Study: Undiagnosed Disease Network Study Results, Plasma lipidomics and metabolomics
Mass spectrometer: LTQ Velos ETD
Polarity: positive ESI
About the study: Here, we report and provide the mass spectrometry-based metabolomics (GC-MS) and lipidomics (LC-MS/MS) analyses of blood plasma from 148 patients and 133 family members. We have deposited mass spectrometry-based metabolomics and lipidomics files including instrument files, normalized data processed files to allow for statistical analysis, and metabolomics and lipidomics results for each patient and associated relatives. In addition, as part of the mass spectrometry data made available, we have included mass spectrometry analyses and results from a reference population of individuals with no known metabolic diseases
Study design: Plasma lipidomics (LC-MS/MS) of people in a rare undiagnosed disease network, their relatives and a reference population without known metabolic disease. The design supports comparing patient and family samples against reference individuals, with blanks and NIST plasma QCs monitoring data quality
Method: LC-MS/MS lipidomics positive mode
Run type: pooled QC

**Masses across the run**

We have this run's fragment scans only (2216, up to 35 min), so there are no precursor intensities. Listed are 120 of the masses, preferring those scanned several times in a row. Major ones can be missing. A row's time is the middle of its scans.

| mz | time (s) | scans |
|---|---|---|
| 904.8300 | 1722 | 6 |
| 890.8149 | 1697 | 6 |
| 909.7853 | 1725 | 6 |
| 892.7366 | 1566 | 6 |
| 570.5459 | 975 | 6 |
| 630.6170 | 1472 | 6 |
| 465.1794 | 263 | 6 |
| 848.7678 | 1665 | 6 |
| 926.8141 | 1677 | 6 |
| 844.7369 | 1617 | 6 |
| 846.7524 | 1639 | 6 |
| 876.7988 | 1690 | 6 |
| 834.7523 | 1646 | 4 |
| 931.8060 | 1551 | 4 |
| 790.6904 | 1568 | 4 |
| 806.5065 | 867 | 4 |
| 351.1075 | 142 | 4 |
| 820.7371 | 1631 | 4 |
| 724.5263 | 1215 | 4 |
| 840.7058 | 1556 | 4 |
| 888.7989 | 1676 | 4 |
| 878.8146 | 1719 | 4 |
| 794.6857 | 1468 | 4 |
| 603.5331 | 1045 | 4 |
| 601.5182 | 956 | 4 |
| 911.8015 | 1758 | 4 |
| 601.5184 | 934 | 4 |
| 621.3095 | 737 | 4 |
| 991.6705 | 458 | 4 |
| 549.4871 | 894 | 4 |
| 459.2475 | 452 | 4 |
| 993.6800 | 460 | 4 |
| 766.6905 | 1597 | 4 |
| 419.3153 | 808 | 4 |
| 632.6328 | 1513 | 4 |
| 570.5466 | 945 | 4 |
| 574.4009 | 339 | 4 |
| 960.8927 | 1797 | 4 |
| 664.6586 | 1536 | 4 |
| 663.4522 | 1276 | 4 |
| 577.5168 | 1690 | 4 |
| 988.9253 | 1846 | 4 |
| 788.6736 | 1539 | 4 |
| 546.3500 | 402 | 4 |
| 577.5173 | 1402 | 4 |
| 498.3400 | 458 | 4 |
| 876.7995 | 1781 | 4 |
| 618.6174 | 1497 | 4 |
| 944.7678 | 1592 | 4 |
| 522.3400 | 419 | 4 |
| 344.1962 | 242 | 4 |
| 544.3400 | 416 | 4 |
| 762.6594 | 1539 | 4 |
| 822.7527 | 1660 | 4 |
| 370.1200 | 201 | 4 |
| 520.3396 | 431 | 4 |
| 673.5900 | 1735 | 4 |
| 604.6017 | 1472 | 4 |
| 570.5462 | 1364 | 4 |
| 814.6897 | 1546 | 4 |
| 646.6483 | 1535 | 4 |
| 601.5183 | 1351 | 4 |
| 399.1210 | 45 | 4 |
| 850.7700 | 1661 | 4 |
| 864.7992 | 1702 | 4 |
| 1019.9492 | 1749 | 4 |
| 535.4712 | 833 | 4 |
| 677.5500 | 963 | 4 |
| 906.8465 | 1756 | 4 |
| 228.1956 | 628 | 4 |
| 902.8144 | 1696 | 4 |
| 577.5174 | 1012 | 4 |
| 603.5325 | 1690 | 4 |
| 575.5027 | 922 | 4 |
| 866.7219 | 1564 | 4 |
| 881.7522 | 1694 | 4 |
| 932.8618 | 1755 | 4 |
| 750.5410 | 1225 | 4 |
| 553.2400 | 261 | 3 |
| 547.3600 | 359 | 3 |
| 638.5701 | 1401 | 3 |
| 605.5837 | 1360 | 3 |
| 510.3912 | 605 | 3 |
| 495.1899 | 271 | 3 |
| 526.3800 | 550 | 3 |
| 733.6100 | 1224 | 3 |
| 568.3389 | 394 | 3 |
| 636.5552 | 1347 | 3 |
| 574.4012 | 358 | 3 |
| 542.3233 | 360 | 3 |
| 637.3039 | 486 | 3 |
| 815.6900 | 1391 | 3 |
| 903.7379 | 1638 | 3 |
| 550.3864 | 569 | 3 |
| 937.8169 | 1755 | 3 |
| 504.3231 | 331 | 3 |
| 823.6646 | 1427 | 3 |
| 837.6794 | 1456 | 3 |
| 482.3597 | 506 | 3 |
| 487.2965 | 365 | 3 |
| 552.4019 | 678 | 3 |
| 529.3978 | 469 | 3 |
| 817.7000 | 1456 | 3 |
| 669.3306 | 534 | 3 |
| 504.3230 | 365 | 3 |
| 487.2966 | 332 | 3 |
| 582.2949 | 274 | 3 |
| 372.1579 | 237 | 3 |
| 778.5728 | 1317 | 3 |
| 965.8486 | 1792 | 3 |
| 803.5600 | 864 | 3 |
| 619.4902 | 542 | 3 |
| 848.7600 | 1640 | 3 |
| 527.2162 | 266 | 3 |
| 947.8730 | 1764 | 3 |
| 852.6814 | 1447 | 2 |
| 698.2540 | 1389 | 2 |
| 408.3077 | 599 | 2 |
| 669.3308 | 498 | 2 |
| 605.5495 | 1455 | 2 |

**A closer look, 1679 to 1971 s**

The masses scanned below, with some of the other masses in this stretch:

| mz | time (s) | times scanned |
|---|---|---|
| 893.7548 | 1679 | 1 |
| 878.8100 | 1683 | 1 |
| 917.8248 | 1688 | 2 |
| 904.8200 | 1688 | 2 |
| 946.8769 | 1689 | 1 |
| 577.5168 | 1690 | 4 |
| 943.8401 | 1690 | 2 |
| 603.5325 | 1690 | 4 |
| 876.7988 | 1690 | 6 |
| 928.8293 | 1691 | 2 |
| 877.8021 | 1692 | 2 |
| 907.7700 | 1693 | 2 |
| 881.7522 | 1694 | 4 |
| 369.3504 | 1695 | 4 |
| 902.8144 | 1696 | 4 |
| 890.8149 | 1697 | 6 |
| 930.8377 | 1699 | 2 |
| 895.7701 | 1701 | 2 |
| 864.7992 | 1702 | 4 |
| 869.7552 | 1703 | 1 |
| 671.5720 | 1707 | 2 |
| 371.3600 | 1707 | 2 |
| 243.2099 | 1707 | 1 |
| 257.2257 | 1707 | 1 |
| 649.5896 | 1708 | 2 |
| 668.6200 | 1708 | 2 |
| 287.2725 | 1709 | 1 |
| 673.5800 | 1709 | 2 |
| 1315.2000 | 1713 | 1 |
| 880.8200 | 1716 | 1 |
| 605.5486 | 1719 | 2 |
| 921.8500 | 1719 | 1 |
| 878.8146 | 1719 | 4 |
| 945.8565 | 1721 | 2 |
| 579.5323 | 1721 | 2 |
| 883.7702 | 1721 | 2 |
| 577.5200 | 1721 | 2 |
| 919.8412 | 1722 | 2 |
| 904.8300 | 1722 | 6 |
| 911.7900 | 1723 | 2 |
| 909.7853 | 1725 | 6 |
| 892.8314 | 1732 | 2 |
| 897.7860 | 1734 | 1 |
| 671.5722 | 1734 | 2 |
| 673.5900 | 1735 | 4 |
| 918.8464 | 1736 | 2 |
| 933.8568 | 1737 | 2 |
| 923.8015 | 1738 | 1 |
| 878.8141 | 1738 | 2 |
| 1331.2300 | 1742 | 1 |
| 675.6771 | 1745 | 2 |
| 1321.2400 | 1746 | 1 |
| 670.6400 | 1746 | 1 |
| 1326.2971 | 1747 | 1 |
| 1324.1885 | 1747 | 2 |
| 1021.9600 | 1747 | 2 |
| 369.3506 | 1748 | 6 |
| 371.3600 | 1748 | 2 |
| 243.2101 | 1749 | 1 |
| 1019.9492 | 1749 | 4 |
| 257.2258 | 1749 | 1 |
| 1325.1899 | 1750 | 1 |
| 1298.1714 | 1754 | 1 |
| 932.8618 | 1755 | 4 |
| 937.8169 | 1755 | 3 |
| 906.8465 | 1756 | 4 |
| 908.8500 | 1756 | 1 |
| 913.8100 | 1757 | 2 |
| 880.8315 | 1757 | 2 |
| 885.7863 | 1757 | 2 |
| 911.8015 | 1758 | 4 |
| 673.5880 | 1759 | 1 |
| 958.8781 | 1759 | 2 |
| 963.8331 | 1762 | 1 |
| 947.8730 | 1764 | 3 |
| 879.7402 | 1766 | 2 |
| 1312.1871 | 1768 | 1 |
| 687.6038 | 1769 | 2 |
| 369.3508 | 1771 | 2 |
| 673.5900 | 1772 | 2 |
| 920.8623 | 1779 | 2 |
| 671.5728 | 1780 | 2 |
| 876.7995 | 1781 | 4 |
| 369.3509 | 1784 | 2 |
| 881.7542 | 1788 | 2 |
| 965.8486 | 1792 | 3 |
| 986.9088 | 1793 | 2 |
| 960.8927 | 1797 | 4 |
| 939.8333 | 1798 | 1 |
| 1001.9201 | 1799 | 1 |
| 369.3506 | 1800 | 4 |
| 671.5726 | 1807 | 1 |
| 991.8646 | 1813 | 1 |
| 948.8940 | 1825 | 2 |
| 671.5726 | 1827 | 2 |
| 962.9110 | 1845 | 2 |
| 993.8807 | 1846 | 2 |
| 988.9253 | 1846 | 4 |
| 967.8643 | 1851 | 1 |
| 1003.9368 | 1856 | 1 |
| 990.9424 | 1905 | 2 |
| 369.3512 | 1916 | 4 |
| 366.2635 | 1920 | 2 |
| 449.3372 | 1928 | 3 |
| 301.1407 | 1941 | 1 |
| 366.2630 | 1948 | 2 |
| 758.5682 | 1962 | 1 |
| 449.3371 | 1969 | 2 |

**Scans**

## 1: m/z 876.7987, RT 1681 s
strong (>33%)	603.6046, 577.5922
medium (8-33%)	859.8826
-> Ion C55H106NO6+, likely [M+NH4]+ of C55H102O6; structure open. Estimated probability 0.77. Likely class: Glycerolipids. A better scan would help confirm this.
Fragment ions:
577.5922 = C39H77O2+
603.6046 = C41H79O2+

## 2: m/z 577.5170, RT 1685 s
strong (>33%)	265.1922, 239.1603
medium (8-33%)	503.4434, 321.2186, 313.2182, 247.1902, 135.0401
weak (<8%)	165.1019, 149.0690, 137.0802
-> Ion formula C37H69O4+; adduct and structure open. A better scan would help confirm this. Much of the strong signal is not assigned to this ion.

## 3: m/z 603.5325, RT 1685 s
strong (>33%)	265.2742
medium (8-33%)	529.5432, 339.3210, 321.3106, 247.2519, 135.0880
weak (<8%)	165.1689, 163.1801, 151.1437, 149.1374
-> Ion formula C39H71O4+; adduct and structure open. A better scan would help confirm this. Much of the strong signal is not assigned to this ion.

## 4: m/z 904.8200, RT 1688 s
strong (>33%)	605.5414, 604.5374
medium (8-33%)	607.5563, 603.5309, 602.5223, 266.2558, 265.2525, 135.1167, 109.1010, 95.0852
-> Ion formula C57H108NO6+; adduct and structure open. What was isolated is the M+2 isotope of that ion.

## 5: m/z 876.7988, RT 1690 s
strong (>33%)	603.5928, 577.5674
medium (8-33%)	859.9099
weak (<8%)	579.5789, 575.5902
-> Ion formula C55H106NO6+; adduct and structure open. A better scan would help confirm this.

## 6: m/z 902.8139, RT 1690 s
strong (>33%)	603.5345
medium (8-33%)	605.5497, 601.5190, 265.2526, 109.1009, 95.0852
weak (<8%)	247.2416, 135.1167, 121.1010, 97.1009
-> Level 3: TG 54:3 | C57H104O6 | [M+NH4]+. Only the total of carbons and double bonds is known.
Fragment ions:
95.0852 = C7H11+
97.1009 = C7H13+
109.1009 = C8H13+
121.1010 = C9H13+
135.1167 = C10H15+
247.2416 = C18H31+
265.2526 = C18H33O+
601.5190 = C39H69O4+
603.5345 = C39H71O4+
605.5497 = C39H73O4+

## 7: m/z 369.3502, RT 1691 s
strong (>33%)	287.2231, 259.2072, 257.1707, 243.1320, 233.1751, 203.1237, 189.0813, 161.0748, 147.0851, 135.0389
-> Ion formula C27H45+; adduct and structure open. A better scan would help confirm this. Much of the strong signal is not assigned to this ion.

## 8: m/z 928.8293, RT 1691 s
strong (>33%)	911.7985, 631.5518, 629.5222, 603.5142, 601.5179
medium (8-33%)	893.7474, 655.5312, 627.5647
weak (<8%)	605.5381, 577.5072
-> Ion formula probably C59H110NO6+. A better scan would help confirm this.

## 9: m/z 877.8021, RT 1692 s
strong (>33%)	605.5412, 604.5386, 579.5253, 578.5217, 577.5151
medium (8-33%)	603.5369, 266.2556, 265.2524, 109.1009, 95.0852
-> Ion formula probably C55H106NO6+. What was isolated is the M+1 isotope of that ion.

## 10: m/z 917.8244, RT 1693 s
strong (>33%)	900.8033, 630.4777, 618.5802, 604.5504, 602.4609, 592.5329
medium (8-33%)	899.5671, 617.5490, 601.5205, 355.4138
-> Ion formula probably C57H109N2O6+. Another ion of the same compound would help confirm this. Estimated probability 0.67.
Fragment ions:
601.5205 = C39H69O4+
604.5504 = C35H74NO6+
617.5490 = C40H73O4+
618.5802 = C40H76NO3+
900.8033 = C57H106NO6+ loss of NH3

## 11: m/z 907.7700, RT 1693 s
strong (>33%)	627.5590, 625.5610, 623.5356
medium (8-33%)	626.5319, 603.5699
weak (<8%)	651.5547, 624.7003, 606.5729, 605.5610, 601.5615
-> Elutes with scan 6, and the two masses fit one molecule, C57H104O6, as [M+NH4]+ there and [M+Na]+ here. That would make the ion C57H104NaO6+.

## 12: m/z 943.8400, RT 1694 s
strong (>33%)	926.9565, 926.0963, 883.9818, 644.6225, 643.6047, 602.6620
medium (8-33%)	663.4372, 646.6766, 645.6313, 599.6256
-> Ion formula probably C59H111N2O6+. Another ion of the same compound would help confirm this.

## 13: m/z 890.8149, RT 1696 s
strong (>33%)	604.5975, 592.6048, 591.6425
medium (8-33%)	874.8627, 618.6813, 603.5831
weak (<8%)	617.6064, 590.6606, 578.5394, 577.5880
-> Ion formula probably C56H108NO6+. Estimated probability 0.85.
Fragment ions:
590.6606 = C41H84N+
591.6425 = C41H83O+
592.6048 = C39H78NO2+

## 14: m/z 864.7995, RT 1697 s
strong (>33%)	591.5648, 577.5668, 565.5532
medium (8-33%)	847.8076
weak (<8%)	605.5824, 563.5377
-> Ion formula probably C54H106NO6+. A better scan would help confirm this.

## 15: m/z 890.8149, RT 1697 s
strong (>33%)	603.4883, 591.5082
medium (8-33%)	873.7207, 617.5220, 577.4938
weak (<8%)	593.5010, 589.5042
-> Ion formula probably C56H108NO6+. Much of the strong signal is not assigned to this ion.

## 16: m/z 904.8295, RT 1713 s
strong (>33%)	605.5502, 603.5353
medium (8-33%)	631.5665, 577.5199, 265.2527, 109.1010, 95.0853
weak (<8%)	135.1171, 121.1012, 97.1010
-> Level 3: TG 54:2 | C57H106O6 | [M+NH4]+.
Fragment ions:
95.0853 = C7H11+
97.1010 = C7H13+
109.1010 = C8H13+
121.1012 = C9H13+
135.1171 = C10H15+
265.2527 = C18H33O+
577.5199 = C37H69O4+
603.5353 = C39H71O4+
605.5502 = C39H73O4+
631.5665 = C41H75O4+

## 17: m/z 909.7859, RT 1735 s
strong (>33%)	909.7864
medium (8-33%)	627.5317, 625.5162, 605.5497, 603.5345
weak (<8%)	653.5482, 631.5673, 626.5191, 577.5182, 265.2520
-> This mass peaks at the same time as that of scan 16, and together they fit one molecule, C57H106O6, as [M+NH4]+ there and [M+Na]+ here. The ion is then C57H106NaO6+.
Fragment ions:
265.2520 = C18H33O+
625.5162 = C39H70NaO4+
631.5673 = C41H75O4+
653.5482 = C41H74NaO4+
909.7864 = precursor

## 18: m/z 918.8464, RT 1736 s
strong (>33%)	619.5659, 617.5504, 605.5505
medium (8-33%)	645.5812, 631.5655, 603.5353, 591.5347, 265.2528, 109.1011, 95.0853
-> Level 3: TG 55:2 | C58H108O6 | [M+NH4]+.
Fragment ions:
95.0853 = C7H11+
109.1011 = C8H13+
265.2528 = C18H33O+
591.5347 = C38H71O4+
603.5353 = C39H71O4+
605.5505 = C39H73O4+
617.5504 = C40H73O4+
619.5659 = C40H75O4+
631.5655 = C41H75O4+
645.5812 = C42H77O4+

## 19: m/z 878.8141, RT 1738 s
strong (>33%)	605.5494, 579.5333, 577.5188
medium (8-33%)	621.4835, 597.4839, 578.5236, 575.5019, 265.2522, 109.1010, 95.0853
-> [M+NH4]+ of TG 52:1, C55H104O6 (rule-based lipid annotation). Only the total of carbons and double bonds is known.
Fragment ions:
95.0853 = C7H11+
109.1010 = C8H13+
265.2522 = C18H33O+
577.5188 = C37H69O4+
579.5333 = C37H71O4+
605.5494 = C39H73O4+

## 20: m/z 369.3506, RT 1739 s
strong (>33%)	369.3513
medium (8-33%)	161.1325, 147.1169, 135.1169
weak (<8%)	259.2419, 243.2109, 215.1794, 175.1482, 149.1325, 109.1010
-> Ion formula C27H45+; adduct and structure open. Estimated probability 1.00. Likely class: Steroids and steroid derivatives.
Fragment ions:
109.1010 = C8H13+
135.1169 = C10H15+
147.1169 = C11H15+
149.1325 = C11H17+
161.1325 = C12H17+
175.1482 = C13H19+
215.1794 = C16H23+
243.2109 = C18H27+
259.2419 = C19H31+
369.3513 = precursor

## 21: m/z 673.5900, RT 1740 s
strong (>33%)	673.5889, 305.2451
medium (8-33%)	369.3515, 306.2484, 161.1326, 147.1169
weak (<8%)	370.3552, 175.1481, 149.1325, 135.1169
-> Ion C45H78NaO2+, likely [M+Na]+ of C45H78O2; structure open. Estimated probability 0.97. Likely class: Steroids and steroid derivatives.
Fragment ions:
135.1169 = C10H15+
147.1169 = C11H15+
149.1325 = C11H17+
161.1326 = C12H17+
175.1481 = C13H19+
305.2451 = C18H34NaO2+
369.3515 = C27H45+
673.5889 = precursor

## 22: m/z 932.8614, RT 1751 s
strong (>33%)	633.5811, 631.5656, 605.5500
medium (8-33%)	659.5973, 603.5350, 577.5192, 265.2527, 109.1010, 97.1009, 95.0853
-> Level 3: TG 56:2 | C59H110O6 | [M+NH4]+.
Fragment ions:
95.0853 = C7H11+
97.1009 = C7H13+
109.1010 = C8H13+
265.2527 = C18H33O+
577.5192 = C37H69O4+
603.5350 = C39H71O4+
605.5500 = C39H73O4+
631.5656 = C41H75O4+
633.5811 = C41H77O4+
659.5973 = C43H79O4+

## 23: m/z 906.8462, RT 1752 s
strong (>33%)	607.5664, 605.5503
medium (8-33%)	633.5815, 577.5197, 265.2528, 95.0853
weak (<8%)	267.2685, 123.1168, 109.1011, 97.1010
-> Lipid: TG 54:1 (C57H108O6, [M+NH4]+).
Fragment ions:
95.0853 = C7H11+
97.1010 = C7H13+
109.1011 = C8H13+
123.1168 = C9H15+
265.2528 = C18H33O+
267.2685 = C18H35O+
577.5197 = C37H69O4+
605.5503 = C39H73O4+
607.5664 = C39H75O4+
633.5815 = C41H77O4+

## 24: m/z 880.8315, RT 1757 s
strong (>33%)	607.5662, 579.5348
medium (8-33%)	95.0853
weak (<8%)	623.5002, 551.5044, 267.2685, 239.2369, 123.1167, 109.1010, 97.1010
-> triacylglycerol; TG 52:0; C55H106O6; [M+NH4]+. Sum composition; the individual chains are not resolved.
Fragment ions:
95.0853 = C7H11+
97.1010 = C7H13+
109.1010 = C8H13+
123.1167 = C9H15+
239.2369 = C16H31O+
267.2685 = C18H35O+
551.5044 = C35H67O4+
579.5348 = C37H71O4+
607.5662 = C39H75O4+

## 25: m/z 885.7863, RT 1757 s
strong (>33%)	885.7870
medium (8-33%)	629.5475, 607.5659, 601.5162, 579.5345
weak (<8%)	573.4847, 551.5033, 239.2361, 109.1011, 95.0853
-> Appears at about the same time as scan 24, and the two masses fit one molecule, C55H106O6, as [M+NH4]+ there and [M+Na]+ here. The ion is then C55H106NaO6+.
Fragment ions:
95.0853 = C7H11+
109.1011 = C8H13+
239.2361 = C16H31O+
551.5033 = C35H67O4+
573.4847 = C35H66NaO4+
579.5345 = C37H71O4+
601.5162 = C37H70NaO4+
607.5659 = C39H75O4+
629.5475 = C39H74NaO4+
885.7870 = precursor

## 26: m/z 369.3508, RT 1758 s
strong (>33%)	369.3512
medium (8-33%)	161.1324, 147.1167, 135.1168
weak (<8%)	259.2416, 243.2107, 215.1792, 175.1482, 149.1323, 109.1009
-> Ion formula C27H45+; adduct and structure open. Estimated probability 1.00. Likely class: Steroids and steroid derivatives. May be an in-source fragment.
Fragment ions:
109.1009 = C8H13+
135.1168 = C10H15+
147.1167 = C11H15+
149.1323 = C11H17+
161.1324 = C12H17+
175.1482 = C13H19+
215.1792 = C16H23+
243.2107 = C18H27+
259.2416 = C19H31+
369.3512 = precursor

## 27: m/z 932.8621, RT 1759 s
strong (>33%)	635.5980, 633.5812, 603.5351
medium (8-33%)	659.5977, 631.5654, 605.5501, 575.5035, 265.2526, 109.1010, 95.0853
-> [M+NH4]+ of TG 56:2, C59H110O6 (rule-based lipid annotation).
Fragment ions:
95.0853 = C7H11+
109.1010 = C8H13+
265.2526 = C18H33O+
575.5035 = C37H67O4+
603.5351 = C39H71O4+
605.5501 = C39H73O4+
631.5654 = C41H75O4+
633.5812 = C41H77O4+
635.5980 = C41H79O4+
659.5977 = C43H79O4+

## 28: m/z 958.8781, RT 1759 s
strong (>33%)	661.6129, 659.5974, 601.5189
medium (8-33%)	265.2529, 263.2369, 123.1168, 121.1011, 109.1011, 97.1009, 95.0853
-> triacylglycerol; TG 58:3; C61H112O6; [M+NH4]+. Sum composition; the individual chains are not resolved.
Fragment ions:
95.0853 = C7H11+
97.1009 = C7H13+
109.1011 = C8H13+
121.1011 = C9H13+
123.1168 = C9H15+
263.2369 = C18H31O+
265.2529 = C18H33O+
601.5189 = C39H69O4+
659.5974 = C43H79O4+
661.6129 = C43H81O4+

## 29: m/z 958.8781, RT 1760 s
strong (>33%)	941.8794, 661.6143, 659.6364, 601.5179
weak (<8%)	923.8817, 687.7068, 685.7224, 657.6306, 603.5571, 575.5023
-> Ion formula C61H116NO6+; adduct and structure open. Estimated probability 0.99. Likely class: Glycerolipids.
Fragment ions:
575.5023 = C37H67O4+
601.5179 = C39H69O4+
603.5571 = C36H75O6+
661.6143 = C43H81O4+
685.7224 = C48H93O+
941.8794 = C61H115NO5+•

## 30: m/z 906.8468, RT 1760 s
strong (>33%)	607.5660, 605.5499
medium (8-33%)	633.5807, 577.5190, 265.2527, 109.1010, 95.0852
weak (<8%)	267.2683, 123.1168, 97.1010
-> Lipid: TG 54:1 (C57H108O6, [M+NH4]+). Only the total of carbons and double bonds is known.
Fragment ions:
95.0852 = C7H11+
97.1010 = C7H13+
109.1010 = C8H13+
123.1168 = C9H15+
265.2527 = C18H33O+
267.2683 = C18H35O+
577.5190 = C37H69O4+
605.5499 = C39H73O4+
607.5660 = C39H75O4+
633.5807 = C41H77O4+

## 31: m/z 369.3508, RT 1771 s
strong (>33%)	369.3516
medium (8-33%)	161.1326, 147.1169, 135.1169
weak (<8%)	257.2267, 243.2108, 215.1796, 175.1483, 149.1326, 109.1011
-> Ion formula C27H45+; adduct and structure open. Estimated probability 1.00. Likely class: Steroids and steroid derivatives.
Fragment ions:
109.1011 = C8H13+
135.1169 = C10H15+
147.1169 = C11H15+
149.1326 = C11H17+
161.1326 = C12H17+
175.1483 = C13H19+
215.1796 = C16H23+
243.2108 = C18H27+
257.2267 = C19H29+
369.3516 = precursor

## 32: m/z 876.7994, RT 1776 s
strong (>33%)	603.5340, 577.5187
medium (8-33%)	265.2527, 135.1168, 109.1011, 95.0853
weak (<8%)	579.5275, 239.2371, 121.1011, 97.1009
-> [M+NH4]+ of TG 52:2, C55H102O6 (rule-based lipid annotation). Sum composition; the individual chains are not resolved.
Fragment ions:
95.0853 = C7H11+
97.1009 = C7H13+
109.1011 = C8H13+
121.1011 = C9H13+
135.1168 = C10H15+
239.2371 = C16H31O+
265.2527 = C18H33O+
577.5187 = C37H69O4+
603.5340 = C39H71O4+

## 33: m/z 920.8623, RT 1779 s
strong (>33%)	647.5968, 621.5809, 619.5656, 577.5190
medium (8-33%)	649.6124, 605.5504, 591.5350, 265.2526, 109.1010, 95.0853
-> Level 3: TG 55:1 | C58H110O6 | [M+NH4]+.
Fragment ions:
95.0853 = C7H11+
109.1010 = C8H13+
265.2526 = C18H33O+
577.5190 = C37H69O4+
591.5350 = C38H71O4+
605.5504 = C39H73O4+
619.5656 = C40H75O4+
621.5809 = C40H77O4+
647.5968 = C42H79O4+
649.6124 = C42H81O4+

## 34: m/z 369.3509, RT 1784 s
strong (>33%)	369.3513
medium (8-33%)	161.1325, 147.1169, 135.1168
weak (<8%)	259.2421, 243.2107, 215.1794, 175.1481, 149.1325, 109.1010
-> Ion formula C27H45+; adduct and structure open. Estimated probability 1.00. Likely class: Steroids and steroid derivatives.
Fragment ions:
109.1010 = C8H13+
135.1168 = C10H15+
147.1169 = C11H15+
149.1325 = C11H17+
161.1325 = C12H17+
175.1481 = C13H19+
215.1794 = C16H23+
243.2107 = C18H27+
259.2421 = C19H31+
369.3513 = precursor

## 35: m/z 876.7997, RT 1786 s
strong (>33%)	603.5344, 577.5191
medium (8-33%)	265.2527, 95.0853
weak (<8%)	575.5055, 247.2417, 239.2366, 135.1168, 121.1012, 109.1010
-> [M+NH4]+ of TG 52:2, C55H102O6 (rule-based lipid annotation).
Fragment ions:
95.0853 = C7H11+
109.1010 = C8H13+
121.1012 = C9H13+
135.1168 = C10H15+
239.2366 = C16H31O+
247.2417 = C18H31+
265.2527 = C18H33O+
575.5055 = C37H67O4+
577.5191 = C37H69O4+
603.5344 = C39H71O4+

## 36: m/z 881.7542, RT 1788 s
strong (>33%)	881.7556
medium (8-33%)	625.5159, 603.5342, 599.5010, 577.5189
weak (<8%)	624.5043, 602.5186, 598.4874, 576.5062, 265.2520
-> Ion C55H102NaO6+, likely [M+Na]+ of C55H102O6; structure open. Estimated probability 0.95. Likely class: Glycerolipids.
Fragment ions:
265.2520 = C18H33O+
577.5189 = C37H69O4+
625.5159 = C39H70NaO4+
881.7556 = precursor

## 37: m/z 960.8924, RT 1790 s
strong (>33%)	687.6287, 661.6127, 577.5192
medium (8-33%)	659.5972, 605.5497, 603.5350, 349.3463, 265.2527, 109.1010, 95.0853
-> triacylglycerol; TG 58:2; C61H114O6; [M+NH4]+.
Fragment ions:
95.0853 = C7H11+
109.1010 = C8H13+
265.2527 = C18H33O+
349.3463 = C24H45O+
577.5192 = C37H69O4+
603.5350 = C39H71O4+
605.5497 = C39H73O4+
659.5972 = C43H79O4+
661.6127 = C43H81O4+
687.6287 = C45H83O4+

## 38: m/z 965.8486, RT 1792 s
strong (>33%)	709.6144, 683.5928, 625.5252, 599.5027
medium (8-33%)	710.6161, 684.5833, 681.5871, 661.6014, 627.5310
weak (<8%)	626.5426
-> Comes out with scan 37, and together they fit one molecule, C61H114O6, as [M+NH4]+ there and [M+Na]+ here. So this ion is probably C61H114NaO6+.
Fragment ions:
627.5310 = C39H72NaO4+
683.5928 = C43H80NaO4+

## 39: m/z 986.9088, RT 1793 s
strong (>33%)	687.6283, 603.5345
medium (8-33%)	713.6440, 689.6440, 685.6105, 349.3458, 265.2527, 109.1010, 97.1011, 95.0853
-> Lipid: TG 60:3 (C63H116O6, [M+NH4]+). Only the total of carbons and double bonds is known.
Fragment ions:
95.0853 = C7H11+
97.1011 = C7H13+
109.1010 = C8H13+
265.2527 = C18H33O+
349.3458 = C24H45O+
603.5345 = C39H71O4+
685.6105 = C45H81O4+
687.6283 = C45H83O4+
689.6440 = C45H85O4+
713.6440 = C47H85O4+

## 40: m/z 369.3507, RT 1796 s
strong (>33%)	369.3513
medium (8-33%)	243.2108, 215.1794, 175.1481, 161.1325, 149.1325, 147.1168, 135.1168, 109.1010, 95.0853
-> Ion formula C27H45+; adduct and structure open. Estimated probability 1.00. Likely class: Steroids and steroid derivatives.
Fragment ions:
95.0853 = C7H11+
109.1010 = C8H13+
135.1168 = C10H15+
147.1168 = C11H15+
149.1325 = C11H17+
161.1325 = C12H17+
175.1481 = C13H19+
215.1794 = C16H23+
243.2108 = C18H27+
369.3513 = precursor

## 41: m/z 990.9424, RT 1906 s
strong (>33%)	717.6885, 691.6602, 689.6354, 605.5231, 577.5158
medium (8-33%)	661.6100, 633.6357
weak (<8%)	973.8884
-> Ion formula C63H124NO6+; adduct and structure open. A better scan would help confirm this.

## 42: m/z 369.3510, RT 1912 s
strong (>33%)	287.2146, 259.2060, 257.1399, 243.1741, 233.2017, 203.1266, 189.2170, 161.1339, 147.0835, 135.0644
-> Ion formula C27H45+; adduct and structure open. A better scan would help confirm this. Much of the strong signal is not assigned to this ion.

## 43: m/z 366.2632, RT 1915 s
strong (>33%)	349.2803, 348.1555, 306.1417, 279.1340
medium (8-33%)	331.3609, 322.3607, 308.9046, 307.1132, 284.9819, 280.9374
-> Ion formula probably C21H36NO4+. A better scan would help confirm this. Much of the strong signal is not assigned to this ion.

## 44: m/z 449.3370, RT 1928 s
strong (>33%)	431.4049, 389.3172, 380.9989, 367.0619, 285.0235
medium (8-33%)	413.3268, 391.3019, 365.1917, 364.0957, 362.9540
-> Ion formula probably C26H45N2O4+. A better scan would help confirm this. Much of the strong signal is not assigned to this ion.

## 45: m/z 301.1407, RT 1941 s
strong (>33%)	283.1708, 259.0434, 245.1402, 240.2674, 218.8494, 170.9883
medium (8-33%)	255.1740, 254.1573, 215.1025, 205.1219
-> Ion formula probably C16H22NaO4+. A better scan would help confirm this. Much of the strong signal is not assigned to this ion.

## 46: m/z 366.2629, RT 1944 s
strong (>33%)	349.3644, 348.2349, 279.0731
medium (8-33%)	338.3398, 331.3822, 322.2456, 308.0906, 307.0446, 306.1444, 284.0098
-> Ion formula probably C21H36NO4+. Much of the strong signal is not assigned to this ion.

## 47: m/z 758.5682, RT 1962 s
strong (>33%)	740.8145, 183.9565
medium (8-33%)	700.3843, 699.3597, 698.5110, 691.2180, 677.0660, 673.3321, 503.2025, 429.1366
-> Ion formula probably C42H81NO8P+.

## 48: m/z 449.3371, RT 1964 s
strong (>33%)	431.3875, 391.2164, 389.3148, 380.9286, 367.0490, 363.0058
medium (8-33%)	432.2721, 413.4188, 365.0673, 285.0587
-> Ion formula probably C26H45N2O4+. A better scan would help confirm this. Much of the strong signal is not assigned to this ion.

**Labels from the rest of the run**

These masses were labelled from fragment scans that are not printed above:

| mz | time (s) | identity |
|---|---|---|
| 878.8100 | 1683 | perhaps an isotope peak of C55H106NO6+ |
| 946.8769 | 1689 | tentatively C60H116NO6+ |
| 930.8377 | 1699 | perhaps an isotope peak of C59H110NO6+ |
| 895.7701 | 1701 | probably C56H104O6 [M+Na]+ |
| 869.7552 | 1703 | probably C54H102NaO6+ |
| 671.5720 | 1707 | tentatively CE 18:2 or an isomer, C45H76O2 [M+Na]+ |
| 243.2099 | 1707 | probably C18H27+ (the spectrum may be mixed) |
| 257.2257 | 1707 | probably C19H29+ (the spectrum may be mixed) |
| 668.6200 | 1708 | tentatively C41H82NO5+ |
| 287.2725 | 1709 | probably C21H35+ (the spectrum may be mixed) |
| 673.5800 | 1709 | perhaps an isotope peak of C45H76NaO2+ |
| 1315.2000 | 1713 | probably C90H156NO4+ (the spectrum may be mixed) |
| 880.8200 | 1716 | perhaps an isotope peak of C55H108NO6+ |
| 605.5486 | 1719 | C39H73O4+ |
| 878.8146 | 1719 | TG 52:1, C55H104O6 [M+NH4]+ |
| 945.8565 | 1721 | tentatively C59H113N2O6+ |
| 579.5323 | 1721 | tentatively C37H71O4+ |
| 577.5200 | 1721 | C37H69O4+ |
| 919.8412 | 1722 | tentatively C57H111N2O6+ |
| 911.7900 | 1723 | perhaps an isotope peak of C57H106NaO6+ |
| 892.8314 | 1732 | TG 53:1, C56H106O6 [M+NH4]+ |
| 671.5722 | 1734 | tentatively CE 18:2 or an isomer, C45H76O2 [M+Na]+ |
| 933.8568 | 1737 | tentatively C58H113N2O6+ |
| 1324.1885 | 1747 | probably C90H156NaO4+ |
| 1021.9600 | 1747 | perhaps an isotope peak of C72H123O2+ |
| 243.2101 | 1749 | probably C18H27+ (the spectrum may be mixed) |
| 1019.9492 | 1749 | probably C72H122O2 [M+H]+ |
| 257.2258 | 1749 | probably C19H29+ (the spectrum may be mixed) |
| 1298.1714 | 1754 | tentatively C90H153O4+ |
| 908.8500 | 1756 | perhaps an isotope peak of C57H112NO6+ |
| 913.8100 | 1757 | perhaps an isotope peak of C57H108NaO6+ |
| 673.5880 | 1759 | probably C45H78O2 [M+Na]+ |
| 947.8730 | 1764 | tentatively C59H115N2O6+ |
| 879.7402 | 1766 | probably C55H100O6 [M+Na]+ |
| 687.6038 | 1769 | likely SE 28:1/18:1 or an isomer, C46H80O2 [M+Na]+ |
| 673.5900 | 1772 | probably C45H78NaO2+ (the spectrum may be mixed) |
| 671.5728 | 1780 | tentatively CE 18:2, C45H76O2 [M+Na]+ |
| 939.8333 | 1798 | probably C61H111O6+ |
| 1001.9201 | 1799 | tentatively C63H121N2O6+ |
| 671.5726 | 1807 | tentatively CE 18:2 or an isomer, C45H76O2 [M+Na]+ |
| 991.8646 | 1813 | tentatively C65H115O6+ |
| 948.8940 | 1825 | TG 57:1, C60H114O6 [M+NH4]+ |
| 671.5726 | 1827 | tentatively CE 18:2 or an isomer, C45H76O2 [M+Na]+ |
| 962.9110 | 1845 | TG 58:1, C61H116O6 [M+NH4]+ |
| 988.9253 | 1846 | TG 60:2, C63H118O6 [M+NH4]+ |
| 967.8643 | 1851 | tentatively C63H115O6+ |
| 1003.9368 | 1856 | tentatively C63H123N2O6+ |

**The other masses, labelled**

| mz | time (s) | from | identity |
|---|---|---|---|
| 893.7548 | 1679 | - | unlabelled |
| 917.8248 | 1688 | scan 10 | tentatively C57H109N2O6+ |
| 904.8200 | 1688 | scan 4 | perhaps an isotope peak of C57H108NO6+ |
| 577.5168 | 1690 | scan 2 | probably C37H69O4+ (the spectrum may be mixed) |
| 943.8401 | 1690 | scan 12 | tentatively C59H111N2O6+ |
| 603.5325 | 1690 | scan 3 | probably C39H71O4+ (the spectrum may be mixed) |
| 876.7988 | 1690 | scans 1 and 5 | probably C55H102O6 [M+NH4]+ |
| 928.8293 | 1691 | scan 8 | tentatively C59H110NO6+ |
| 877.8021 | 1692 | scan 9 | perhaps an isotope peak of C55H106NO6+ |
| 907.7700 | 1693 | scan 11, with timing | probably [M+Na]+ of the molecule that gives 902.8144 (TG 54:3) |
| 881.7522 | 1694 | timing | probably [M+Na]+ of the molecule that gives 876.7988 (C55H102O6) |
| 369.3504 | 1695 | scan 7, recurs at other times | probably C27H45+ (the spectrum may be mixed) (perhaps background, or a peak's tail) |
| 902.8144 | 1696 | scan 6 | TG 54:3, C57H104O6 [M+NH4]+ |
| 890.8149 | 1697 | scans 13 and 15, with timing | probably [M+NH4]+ of the molecule that gives 895.7701 (C56H104O6) |
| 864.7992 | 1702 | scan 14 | tentatively C54H106NO6+ |
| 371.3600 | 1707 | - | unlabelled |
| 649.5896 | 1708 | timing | probably [M+H]+ of the molecule that gives 671.5720 (tentatively CE 18:2 or an isomer) |
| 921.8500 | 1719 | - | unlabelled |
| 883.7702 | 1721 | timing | probably [M+Na]+ of the molecule that gives 878.8146 (TG 52:1) |
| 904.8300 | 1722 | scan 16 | TG 54:2, C57H106O6 [M+NH4]+ |
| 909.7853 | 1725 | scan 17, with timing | probably [M+Na]+ of the molecule that gives 904.8300 (TG 54:2) |
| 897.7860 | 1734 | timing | probably [M+Na]+ of the molecule that gives 892.8314 (TG 53:1) |
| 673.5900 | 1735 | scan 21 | probably C45H78O2 [M+Na]+ |
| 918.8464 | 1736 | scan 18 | TG 55:2, C58H108O6 [M+NH4]+ |
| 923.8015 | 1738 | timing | probably [M+Na]+ of the molecule that gives 918.8464 (TG 55:2) |
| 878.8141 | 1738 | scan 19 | TG 52:1, C55H104O6 [M+NH4]+ |
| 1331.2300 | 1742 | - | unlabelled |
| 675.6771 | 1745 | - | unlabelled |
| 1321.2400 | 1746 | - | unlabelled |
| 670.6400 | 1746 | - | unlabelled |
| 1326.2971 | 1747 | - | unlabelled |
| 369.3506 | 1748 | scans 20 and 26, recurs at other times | C27H45+ (perhaps background, or a peak's tail) |
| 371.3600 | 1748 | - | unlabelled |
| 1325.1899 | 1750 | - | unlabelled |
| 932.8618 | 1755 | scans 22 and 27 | TG 56:2, C59H110O6 [M+NH4]+ |
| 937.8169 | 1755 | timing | probably [M+Na]+ of the molecule that gives 932.8618 (TG 56:2) |
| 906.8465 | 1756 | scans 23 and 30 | TG 54:1, C57H108O6 [M+NH4]+ |
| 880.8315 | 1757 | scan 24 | TG 52:0, C55H106O6 [M+NH4]+ |
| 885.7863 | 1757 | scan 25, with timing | probably [M+Na]+ of the molecule that gives 880.8315 (TG 52:0) |
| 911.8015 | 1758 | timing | probably [M+Na]+ of the molecule that gives 906.8465 (TG 54:1) |
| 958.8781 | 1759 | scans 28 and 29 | TG 58:3, C61H112O6 [M+NH4]+ |
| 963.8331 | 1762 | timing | probably [M+Na]+ of the molecule that gives 958.8781 (TG 58:3) |
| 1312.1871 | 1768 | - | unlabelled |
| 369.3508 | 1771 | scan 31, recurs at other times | C27H45+ (perhaps background, or a peak's tail) |
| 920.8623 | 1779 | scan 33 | TG 55:1, C58H110O6 [M+NH4]+ |
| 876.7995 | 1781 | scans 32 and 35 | TG 52:2, C55H102O6 [M+NH4]+ |
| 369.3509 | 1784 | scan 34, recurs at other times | C27H45+ (perhaps background, or a peak's tail) |
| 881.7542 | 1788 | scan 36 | probably C55H102O6 [M+Na]+ |
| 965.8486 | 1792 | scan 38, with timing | probably [M+Na]+ of the molecule that gives 960.8927 (TG 58:2) |
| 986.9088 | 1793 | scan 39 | TG 60:3, C63H116O6 [M+NH4]+ |
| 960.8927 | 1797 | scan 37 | TG 58:2, C61H114O6 [M+NH4]+ |
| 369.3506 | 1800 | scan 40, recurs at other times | C27H45+ (perhaps background, or a peak's tail) |
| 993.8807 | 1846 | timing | probably [M+Na]+ of the molecule that gives 988.9253 (TG 60:2) |
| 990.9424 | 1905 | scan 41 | probably C63H124NO6+ |
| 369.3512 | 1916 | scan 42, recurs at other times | probably C27H45+ (the spectrum may be mixed) (perhaps background, or a peak's tail) |
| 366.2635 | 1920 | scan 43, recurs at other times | tentatively C21H36NO4+ (the spectrum may be mixed) (perhaps background, or a peak's tail) |
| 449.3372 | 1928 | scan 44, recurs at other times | tentatively C26H45N2O4+ (the spectrum may be mixed) (perhaps background, or a peak's tail) |
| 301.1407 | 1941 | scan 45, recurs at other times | tentatively C16H22NaO4+ (the spectrum may be mixed) (perhaps background, or a peak's tail) |
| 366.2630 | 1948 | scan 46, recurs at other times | tentatively C21H36NO4+ (the spectrum may be mixed) (perhaps background, or a peak's tail) |
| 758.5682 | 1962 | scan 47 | tentatively C42H81NO8P+ |
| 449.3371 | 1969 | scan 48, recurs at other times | tentatively C26H45N2O4+ (the spectrum may be mixed) (perhaps background, or a peak's tail) |

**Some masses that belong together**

- At 1690 s, 2 masses probably come from one molecule, C55H102O6: 876.7988 [M+NH4]+ and 881.7522 [M+Na]+.
- At 1696 s, 2 masses probably come from one molecule, TG 54:3 (C57H104O6): 902.8144 [M+NH4]+ and 907.7700 [M+Na]+.
- At 1701 s, 2 masses probably come from one molecule, C56H104O6: 895.7701 [M+Na]+ and 890.8149 [M+NH4]+.
- At 1707 s, 2 masses probably come from one molecule, tentatively CE 18:2 or an isomer (C45H76O2): 671.5720 [M+Na]+ and 649.5896 [M+H]+.
- At 1719 s, 2 masses probably come from one molecule, TG 52:1 (C55H104O6): 878.8146 [M+NH4]+ and 883.7702 [M+Na]+.
- At 1722 s, 2 masses probably come from one molecule, TG 54:2 (C57H106O6): 904.8300 [M+NH4]+ and 909.7853 [M+Na]+.
- At 1732 s, 2 masses probably come from one molecule, TG 53:1 (C56H106O6): 892.8314 [M+NH4]+ and 897.7860 [M+Na]+.
- At 1736 s, 2 masses probably come from one molecule, TG 55:2 (C58H108O6): 918.8464 [M+NH4]+ and 923.8015 [M+Na]+.
- At 1755 s, 2 masses probably come from one molecule, TG 56:2 (C59H110O6): 932.8618 [M+NH4]+ and 937.8169 [M+Na]+.
- At 1756 s, 2 masses probably come from one molecule, TG 54:1 (C57H108O6): 906.8465 [M+NH4]+ and 911.8015 [M+Na]+.
- At 1757 s, 2 masses probably come from one molecule, TG 52:0 (C55H106O6): 880.8315 [M+NH4]+ and 885.7863 [M+Na]+.
- At 1759 s, 2 masses probably come from one molecule, TG 58:3 (C61H112O6): 958.8781 [M+NH4]+ and 963.8331 [M+Na]+.
- At 1797 s, 2 masses probably come from one molecule, TG 58:2 (C61H114O6): 960.8927 [M+NH4]+ and 965.8486 [M+Na]+.
- At 1846 s, 2 masses probably come from one molecule, TG 60:2 (C63H118O6): 988.9253 [M+NH4]+ and 993.8807 [M+Na]+.